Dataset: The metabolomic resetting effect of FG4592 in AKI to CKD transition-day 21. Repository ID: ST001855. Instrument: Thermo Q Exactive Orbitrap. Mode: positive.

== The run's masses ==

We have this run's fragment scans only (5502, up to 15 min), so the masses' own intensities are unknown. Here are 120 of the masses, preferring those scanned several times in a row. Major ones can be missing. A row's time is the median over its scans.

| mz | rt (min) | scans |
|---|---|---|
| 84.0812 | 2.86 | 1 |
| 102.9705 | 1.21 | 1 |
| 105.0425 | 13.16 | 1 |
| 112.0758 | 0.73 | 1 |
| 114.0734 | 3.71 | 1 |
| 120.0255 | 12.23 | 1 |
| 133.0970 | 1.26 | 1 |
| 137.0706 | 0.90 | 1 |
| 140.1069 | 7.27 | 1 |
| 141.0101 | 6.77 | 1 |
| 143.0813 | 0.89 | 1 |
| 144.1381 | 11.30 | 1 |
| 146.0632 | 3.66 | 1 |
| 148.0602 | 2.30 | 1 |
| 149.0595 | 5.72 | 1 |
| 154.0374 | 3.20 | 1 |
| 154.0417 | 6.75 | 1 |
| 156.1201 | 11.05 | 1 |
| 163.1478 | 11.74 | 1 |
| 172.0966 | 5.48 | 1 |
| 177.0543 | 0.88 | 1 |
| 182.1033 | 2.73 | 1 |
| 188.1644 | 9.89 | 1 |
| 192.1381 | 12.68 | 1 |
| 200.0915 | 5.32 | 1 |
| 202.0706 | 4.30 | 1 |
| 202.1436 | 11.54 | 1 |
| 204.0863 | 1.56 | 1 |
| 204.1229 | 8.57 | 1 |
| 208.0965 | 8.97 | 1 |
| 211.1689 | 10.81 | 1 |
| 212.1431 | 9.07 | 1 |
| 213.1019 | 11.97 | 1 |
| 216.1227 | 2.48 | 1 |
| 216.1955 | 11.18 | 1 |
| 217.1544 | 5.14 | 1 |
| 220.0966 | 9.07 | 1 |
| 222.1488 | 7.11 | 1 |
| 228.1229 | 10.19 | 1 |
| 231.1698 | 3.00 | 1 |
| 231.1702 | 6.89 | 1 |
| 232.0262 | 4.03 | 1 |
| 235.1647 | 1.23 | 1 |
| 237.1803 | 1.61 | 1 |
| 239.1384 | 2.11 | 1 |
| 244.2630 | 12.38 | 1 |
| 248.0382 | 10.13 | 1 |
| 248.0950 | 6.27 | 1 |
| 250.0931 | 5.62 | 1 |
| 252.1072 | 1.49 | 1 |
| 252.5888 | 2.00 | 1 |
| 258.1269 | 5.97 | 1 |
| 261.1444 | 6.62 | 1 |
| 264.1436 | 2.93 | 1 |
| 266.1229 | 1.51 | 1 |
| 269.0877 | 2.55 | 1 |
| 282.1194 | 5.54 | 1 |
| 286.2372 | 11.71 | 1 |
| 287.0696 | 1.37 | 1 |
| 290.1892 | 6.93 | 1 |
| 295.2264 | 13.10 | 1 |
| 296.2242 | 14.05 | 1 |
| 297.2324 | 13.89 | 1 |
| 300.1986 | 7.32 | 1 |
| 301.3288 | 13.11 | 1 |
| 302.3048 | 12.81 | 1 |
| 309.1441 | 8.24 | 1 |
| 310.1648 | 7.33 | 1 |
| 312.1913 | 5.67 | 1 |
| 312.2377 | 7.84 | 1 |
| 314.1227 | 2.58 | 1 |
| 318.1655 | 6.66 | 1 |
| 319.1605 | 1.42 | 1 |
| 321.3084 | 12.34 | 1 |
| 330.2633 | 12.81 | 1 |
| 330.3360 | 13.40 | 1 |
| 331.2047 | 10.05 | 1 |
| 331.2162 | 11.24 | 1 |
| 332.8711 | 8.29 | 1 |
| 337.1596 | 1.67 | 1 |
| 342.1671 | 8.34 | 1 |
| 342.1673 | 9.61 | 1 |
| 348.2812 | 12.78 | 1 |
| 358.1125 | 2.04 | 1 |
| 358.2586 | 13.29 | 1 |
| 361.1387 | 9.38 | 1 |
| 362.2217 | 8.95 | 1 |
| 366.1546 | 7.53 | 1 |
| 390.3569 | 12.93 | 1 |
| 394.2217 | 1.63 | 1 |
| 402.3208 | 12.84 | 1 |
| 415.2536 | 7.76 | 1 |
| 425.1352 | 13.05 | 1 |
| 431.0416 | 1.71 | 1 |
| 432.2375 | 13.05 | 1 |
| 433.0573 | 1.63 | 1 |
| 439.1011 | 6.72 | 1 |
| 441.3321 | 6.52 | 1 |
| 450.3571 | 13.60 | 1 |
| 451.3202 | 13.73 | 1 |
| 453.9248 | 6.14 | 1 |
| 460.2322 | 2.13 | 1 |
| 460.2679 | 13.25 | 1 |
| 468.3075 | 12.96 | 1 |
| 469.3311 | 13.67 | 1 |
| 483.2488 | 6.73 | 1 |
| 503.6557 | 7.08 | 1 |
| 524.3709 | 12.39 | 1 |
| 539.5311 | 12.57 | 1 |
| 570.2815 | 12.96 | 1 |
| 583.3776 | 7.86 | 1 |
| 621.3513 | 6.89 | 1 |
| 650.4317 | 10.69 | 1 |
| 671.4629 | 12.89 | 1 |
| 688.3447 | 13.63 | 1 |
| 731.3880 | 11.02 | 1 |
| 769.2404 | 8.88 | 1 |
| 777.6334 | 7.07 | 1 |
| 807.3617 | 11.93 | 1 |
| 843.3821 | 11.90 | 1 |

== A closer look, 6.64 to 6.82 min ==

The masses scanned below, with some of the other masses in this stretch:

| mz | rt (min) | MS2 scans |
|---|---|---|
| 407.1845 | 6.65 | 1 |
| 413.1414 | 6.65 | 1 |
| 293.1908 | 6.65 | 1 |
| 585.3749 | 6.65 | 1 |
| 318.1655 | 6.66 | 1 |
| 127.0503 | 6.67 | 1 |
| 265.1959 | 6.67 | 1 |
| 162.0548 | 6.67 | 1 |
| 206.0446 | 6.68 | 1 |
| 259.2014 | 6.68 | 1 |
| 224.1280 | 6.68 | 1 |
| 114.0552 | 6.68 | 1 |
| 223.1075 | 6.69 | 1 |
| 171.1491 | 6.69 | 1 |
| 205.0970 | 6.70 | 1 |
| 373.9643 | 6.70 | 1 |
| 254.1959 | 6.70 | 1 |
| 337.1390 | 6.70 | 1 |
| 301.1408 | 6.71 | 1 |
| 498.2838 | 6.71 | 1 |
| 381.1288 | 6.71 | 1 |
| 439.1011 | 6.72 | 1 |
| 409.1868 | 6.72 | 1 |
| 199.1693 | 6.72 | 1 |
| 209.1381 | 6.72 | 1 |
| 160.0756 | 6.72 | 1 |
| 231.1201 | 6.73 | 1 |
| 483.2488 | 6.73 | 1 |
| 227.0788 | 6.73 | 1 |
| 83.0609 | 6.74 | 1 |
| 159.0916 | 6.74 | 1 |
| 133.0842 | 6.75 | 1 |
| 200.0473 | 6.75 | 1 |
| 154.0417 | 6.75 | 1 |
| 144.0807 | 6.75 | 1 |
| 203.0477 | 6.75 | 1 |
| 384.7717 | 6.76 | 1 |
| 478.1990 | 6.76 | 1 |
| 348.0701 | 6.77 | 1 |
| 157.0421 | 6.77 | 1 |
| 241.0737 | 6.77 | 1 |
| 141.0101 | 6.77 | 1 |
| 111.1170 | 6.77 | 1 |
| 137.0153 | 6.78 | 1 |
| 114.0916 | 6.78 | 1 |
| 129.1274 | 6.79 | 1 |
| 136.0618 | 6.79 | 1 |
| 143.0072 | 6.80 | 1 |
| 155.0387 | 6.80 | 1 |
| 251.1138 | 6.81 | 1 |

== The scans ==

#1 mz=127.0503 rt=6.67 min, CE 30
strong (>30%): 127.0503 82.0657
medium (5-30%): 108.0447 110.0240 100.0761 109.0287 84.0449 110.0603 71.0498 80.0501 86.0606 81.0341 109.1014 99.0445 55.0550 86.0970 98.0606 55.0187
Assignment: Ion C5H7N2O2+, likely [M+H]+ of C5H6N2O2; structure open. The spectrum may be mixed.

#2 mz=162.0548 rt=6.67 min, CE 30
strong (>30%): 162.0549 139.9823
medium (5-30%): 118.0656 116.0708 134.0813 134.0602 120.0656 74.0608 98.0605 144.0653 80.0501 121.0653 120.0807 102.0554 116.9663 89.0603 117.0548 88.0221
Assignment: Ion C9H8NO2+, likely [M+H]+ of C9H7NO2; structure open. The spectrum may be mixed.

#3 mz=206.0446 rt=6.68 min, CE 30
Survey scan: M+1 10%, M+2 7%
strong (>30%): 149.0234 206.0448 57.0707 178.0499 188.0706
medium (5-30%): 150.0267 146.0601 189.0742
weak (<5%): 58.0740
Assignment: Ion formula probably C10H8NO4+.
Peak assignments: 206.0448 = C10H8NO4+ precursor; 178.0499 = C9H8NO3+; 149.0234 = C8H5O3+

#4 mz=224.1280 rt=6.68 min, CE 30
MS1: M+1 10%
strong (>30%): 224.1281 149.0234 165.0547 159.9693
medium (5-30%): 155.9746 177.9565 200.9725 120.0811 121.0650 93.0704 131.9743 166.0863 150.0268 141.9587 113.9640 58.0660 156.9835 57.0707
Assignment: Ion formula probably C12H18NO3+. Some main peaks are unassigned, so the spectrum may be mixed.

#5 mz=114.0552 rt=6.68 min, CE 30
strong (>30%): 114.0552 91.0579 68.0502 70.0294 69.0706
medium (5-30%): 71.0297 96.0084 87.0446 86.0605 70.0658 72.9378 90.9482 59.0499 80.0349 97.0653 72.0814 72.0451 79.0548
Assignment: Ion C5H8NO2+, likely [M+H]+ of C5H7NO2; structure open. The spectrum may be mixed.

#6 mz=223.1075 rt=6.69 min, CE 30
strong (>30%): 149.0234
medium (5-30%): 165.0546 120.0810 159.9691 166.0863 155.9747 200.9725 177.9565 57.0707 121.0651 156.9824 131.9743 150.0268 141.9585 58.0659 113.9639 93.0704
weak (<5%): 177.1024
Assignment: Ion C11H15N2O3+, likely [M+H]+ of C11H14N2O3; structure open. The spectrum may be mixed.
Peak assignments: 177.1024 = C10H13N2O+; 166.0863 = C9H12NO2+; 165.0546 = C9H9O3+; 149.0234 = C8H5O3+; 121.0651 = C8H9O+; 120.0810 = C8H10N+; 93.0704 = C7H9+; 58.0659 = C3H8N+; 57.0707 = C4H9+

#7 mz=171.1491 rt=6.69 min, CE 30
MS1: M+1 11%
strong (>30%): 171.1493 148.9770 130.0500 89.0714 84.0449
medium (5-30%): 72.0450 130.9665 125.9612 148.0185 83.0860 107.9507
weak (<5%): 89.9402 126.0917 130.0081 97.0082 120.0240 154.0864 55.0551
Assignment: Ion formula probably C9H19N2O+. May be an in-source fragment.

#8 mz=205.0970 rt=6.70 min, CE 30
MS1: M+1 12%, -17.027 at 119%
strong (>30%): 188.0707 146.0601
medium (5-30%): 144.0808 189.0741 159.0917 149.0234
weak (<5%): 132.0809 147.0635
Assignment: C11H12N2O2, seen as [M+H]+. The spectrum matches Tryptophan, NC(Cc1c[nH]c2ccccc12)C(=O)O (MSI level 2). Could also be O=C(O)CNCc1c[nH]c2ccccc12.
Peak assignments: 188.0707 = C11H10NO2+; 159.0917 = C10H11N2+; 146.0601 = C9H8NO+; 144.0808 = C10H10N+; 132.0809 = C9H10N+

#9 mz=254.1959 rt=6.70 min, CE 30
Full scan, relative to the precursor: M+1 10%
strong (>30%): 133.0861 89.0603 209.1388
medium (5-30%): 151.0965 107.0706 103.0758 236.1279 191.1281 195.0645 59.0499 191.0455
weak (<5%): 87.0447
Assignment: Ion C11H28NO5+, likely [M+NH4]+ of C11H24O5; structure open.
Peak assignments: 209.1388 = C9H21O5+; 191.1281 = C9H19O4+; 151.0965 = C6H15O4+; 133.0861 = C6H13O3+; 107.0706 = C4H11O3+; 103.0758 = C5H11O2+; 89.0603 = C4H9O2+; 59.0499 = C3H7O+
Structure candidates for C11H24O5 [M+NH4]+, most likely first: 2-[2-[2-(1-ethoxypropan-2-yloxy)ethoxy]ethoxy]ethanol, CCOCC(C)OCCOCCOCCO, p=0.15; CCOC(C)COCCOCCOCCO (in silico), p=0.07; something else, p=0.78

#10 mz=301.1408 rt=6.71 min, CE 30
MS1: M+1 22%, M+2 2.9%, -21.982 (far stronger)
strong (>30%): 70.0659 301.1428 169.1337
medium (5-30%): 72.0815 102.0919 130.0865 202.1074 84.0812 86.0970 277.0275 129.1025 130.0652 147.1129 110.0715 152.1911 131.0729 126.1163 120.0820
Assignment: Fragments with one fitting formula: 169.1337 C9H17N2O+, 147.1129 C6H15N2O2+, 130.0865 C6H12NO2+, 130.0652 C9H8N+, 129.1025 C6H13N2O+, 110.0715 C5H8N3+, 102.0919 C5H12NO+, 86.0970 C5H12N+, 84.0812 C5H10N+, 72.0815 C4H10N+, 70.0659 C4H8N+. Commonly read as 70.0659 (proline immonium), though other structures fit. No confident formula. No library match.

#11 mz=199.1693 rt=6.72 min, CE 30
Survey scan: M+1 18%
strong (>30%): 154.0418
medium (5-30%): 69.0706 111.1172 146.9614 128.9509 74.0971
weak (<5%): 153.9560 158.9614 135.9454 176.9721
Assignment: Ion formula C12H23O2+; adduct and structure open. Some main peaks are unassigned, so the spectrum may be mixed.

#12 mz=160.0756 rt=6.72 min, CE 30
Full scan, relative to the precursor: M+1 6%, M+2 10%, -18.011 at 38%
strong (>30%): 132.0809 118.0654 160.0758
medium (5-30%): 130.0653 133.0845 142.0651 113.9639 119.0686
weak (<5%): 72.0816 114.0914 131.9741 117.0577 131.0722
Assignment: [M+H]+ of C10H9NO; best candidate, uncertain: Indole-3-acetaldehyde, O=CCc1c[nH]c2ccccc12.
Peak assignments: 160.0758 = C10H10NO+ precursor; 142.0651 = C10H8N+; 132.0809 = C9H10N+; 130.0653 = C9H8N+; 118.0654 = C8H8N+
Structure candidates for C10H9NO [M+H]+, most likely first: Indole-3-acetaldehyde, O=CCc1c[nH]c2ccccc12, p=0.54; something else, p=0.46

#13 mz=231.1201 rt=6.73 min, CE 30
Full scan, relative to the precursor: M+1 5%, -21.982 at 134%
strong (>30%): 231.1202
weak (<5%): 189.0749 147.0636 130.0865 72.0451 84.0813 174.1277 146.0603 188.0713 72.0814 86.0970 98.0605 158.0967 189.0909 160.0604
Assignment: Mass differences fit C3H6 to 189.0749. No confident formula. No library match.

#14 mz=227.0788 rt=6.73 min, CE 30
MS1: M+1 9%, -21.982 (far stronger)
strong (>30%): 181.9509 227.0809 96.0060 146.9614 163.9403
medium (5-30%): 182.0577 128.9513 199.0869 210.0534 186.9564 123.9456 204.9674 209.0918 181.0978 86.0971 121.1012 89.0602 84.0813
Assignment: Appears at about the same time as scan 8, and the two masses fit one molecule, C11H12N2O2, as [M+H]+ there and [M+Na]+ here. That would make the ion C11H12N2NaO2+.

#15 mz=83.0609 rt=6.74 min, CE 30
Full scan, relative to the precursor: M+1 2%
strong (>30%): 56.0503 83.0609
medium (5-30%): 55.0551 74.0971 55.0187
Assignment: Mass differences fit HCN to 56.0503. No confident formula. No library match.

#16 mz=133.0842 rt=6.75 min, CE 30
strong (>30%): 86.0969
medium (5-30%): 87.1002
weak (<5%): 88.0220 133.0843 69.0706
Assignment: Ion formula probably C9H10N+. The selected precursor is its M+1 isotope peak.

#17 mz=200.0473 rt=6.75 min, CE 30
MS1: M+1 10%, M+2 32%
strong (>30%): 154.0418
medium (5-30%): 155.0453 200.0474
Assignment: [M+H]+ of C9H10ClNO2, probably Fenclonine, NC(Cc1ccc(Cl)cc1)C(=O)O.
Peak assignments: 200.0474 = C9H11ClNO2+ precursor; 154.0418 = C8H9ClN+
Structure candidates for C9H10ClNO2 [M+H]+, most likely first: Fenclonine, NC(Cc1ccc(Cl)cc1)C(=O)O, p=0.86; something else, p=0.14

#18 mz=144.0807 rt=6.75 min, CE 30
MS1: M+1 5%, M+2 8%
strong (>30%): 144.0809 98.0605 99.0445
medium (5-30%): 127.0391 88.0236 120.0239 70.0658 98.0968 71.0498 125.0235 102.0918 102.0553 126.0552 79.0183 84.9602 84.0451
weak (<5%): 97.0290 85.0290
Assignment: Ion formula probably C10H10N+. May be an in-source fragment.

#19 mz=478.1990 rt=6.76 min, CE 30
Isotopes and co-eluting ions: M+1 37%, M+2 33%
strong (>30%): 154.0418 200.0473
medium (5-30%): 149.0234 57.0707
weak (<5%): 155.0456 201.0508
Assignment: Candidate ion formulas, none certain: C17H33N3NaO11+, score 0.15. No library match.

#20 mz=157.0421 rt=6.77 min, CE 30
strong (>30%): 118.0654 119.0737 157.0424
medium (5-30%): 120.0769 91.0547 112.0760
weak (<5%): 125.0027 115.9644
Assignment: Fragments with one fitting formula: 91.0547 C7H7+. No confident formula. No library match.

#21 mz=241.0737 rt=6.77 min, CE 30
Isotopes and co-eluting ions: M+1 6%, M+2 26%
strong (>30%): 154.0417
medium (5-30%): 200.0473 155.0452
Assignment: Ion formula probably C11H14ClN2O2+.
Peak assignments: 200.0473 = C9H11ClNO2+; 154.0417 = C8H9ClN+

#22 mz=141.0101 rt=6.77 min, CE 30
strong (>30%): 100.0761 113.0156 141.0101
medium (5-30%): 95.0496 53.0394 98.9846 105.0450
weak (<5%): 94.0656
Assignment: Ion formula probably C7H6ClO+. The call may need more than this one scan. Some main peaks are unassigned, so the spectrum may be mixed.

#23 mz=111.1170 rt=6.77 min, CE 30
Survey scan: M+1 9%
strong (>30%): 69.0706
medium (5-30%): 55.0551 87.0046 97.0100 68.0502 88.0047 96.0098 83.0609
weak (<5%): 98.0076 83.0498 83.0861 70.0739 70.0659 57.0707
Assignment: Ion formula probably C8H15+.
Peak assignments: 69.0706 = C5H9+; 55.0551 = C4H7+

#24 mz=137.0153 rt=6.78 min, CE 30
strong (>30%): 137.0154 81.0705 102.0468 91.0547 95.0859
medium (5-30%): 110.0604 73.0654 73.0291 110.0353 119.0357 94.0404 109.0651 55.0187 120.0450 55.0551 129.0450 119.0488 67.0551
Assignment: Ion formula C8H6Cl+; adduct and structure open. This ion alone may not settle the call. The spectrum may be mixed.

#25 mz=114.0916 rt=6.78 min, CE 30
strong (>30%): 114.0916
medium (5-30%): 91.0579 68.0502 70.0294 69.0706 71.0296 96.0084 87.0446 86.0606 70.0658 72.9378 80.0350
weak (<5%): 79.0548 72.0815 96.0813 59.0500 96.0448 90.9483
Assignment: Ion C6H12NO+, likely [M+H]+ of C6H11NO; structure open. The spectrum may be mixed.
Peak assignments: 114.0916 = C6H12NO+ precursor; 96.0813 = C6H10N+; 86.0606 = C4H8NO+; 79.0548 = C6H7+; 72.0815 = C4H10N+; 70.0658 = C4H8N+; 70.0294 = C3H4NO+; 69.0706 = C5H9+; 68.0502 = C4H6N+; 59.0500 = C3H7O+
Structure candidates for C6H11NO [M+H]+, most likely first: Caprolactam, OC1=NCCCCC1, p=0.36; 2-hydroxyhexanenitrile, CCCCC(O)C#N, p=0.04; something else, p=0.60

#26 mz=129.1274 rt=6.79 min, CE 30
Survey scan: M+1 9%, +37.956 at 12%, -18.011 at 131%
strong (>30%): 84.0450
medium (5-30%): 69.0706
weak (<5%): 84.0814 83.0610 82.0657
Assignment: Ion formula probably C8H17O+. This ion alone may not settle the call. Some main peaks are unassigned, so the spectrum may be mixed.

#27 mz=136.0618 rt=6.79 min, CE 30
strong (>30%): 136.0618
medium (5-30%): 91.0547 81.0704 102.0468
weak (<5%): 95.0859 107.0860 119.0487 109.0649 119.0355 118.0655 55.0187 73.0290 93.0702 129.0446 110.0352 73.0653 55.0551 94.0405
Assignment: Ion formula probably C5H6N5+. May be an in-source fragment.

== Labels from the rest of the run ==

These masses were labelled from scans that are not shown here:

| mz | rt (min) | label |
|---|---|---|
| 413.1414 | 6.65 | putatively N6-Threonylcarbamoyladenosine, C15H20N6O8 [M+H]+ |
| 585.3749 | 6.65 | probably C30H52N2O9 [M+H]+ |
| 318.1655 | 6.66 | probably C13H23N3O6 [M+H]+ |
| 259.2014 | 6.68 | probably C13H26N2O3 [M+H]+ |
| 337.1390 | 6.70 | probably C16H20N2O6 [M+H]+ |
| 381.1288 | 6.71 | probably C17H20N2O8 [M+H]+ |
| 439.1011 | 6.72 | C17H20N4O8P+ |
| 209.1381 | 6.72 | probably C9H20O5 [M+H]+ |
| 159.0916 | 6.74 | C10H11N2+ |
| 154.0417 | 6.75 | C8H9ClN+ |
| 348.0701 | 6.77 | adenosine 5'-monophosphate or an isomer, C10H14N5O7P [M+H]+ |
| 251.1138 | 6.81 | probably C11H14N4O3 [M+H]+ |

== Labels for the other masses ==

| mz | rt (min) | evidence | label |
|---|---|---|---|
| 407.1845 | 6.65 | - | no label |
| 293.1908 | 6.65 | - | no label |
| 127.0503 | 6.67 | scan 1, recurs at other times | probably C5H6N2O2 [M+H]+ (the spectrum may be mixed) (perhaps background, or a peak's tail) |
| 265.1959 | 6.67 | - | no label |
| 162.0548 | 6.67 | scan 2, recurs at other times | probably C9H7NO2 [M+H]+ (the spectrum may be mixed) (perhaps background, or a peak's tail) |
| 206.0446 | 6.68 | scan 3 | tentatively C10H8NO4+ |
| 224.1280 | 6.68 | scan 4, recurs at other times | tentatively C12H18NO3+ (the spectrum may be mixed) (perhaps background, or a peak's tail) |
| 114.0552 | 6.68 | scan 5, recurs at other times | probably C5H7NO2 [M+H]+ (the spectrum may be mixed) (perhaps background, or a peak's tail) |
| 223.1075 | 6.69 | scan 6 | probably C11H14N2O3 [M+H]+ (the spectrum may be mixed) |
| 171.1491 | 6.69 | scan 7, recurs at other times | tentatively C9H19N2O+ (perhaps background, or a peak's tail) |
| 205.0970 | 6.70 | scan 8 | putatively Tryptophan or an isomer, C11H12N2O2 [M+H]+ |
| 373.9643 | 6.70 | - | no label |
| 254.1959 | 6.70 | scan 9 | probably C11H24O5 [M+NH4]+ |
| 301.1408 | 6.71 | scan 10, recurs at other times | no label (perhaps background, or a peak's tail) |
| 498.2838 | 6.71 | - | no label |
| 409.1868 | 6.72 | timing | probably [2M+H]+ of the molecule that gives 205.0970 (putatively Tryptophan or an isomer) |
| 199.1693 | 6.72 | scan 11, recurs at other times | probably C12H23O2+ (the spectrum may be mixed) (perhaps background, or a peak's tail) |
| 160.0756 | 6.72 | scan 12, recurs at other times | tentatively Indole-3-acetaldehyde, C10H9NO [M+H]+ (perhaps background, or a peak's tail) |
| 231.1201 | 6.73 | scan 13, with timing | probably [M+Na]+ of the molecule that gives 209.1381 (C9H20O5) |
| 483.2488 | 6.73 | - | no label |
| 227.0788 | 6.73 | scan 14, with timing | probably [M+Na]+ of the molecule that gives 205.0970 (putatively Tryptophan or an isomer) |
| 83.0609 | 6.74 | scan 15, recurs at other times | no label (perhaps background, or a peak's tail) |
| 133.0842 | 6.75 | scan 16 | perhaps an isotope peak of C9H10N+ |
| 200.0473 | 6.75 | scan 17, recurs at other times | likely Fenclonine, C9H10ClNO2 [M+H]+, often an added standard (perhaps background, or a peak's tail) |
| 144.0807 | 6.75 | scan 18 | tentatively C10H10N+ |
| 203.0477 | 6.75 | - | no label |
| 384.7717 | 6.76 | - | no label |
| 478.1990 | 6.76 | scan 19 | no label |
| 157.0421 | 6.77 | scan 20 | no label |
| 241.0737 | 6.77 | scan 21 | tentatively C11H14ClN2O2+ |
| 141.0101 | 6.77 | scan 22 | tentatively C7H6ClO+ (the spectrum may be mixed) |
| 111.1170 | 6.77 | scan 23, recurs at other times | tentatively C8H15+ (perhaps background, or a peak's tail) |
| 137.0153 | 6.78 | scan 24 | probably C8H6Cl+ (the spectrum may be mixed) |
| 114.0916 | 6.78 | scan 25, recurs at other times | probably C6H11NO [M+H]+ (the spectrum may be mixed) (perhaps background, or a peak's tail) |
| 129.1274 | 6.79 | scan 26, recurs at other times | tentatively C8H17O+ (the spectrum may be mixed) (perhaps background, or a peak's tail) |
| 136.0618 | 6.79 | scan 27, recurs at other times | tentatively C5H6N5+ (perhaps background, or a peak's tail) |
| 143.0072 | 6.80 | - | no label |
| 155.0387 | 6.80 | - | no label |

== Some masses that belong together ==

- At 6.70 min, 3 masses probably come from one molecule, putatively Tryptophan or an isomer (C11H12N2O2): 205.0970 [M+H]+, 227.0788 [M+Na]+ and 409.1868 [2M+H]+.
- At 6.72 min, 2 masses probably come from one molecule, C9H20O5: 209.1381 [M+H]+ and 231.1201 [M+Na]+.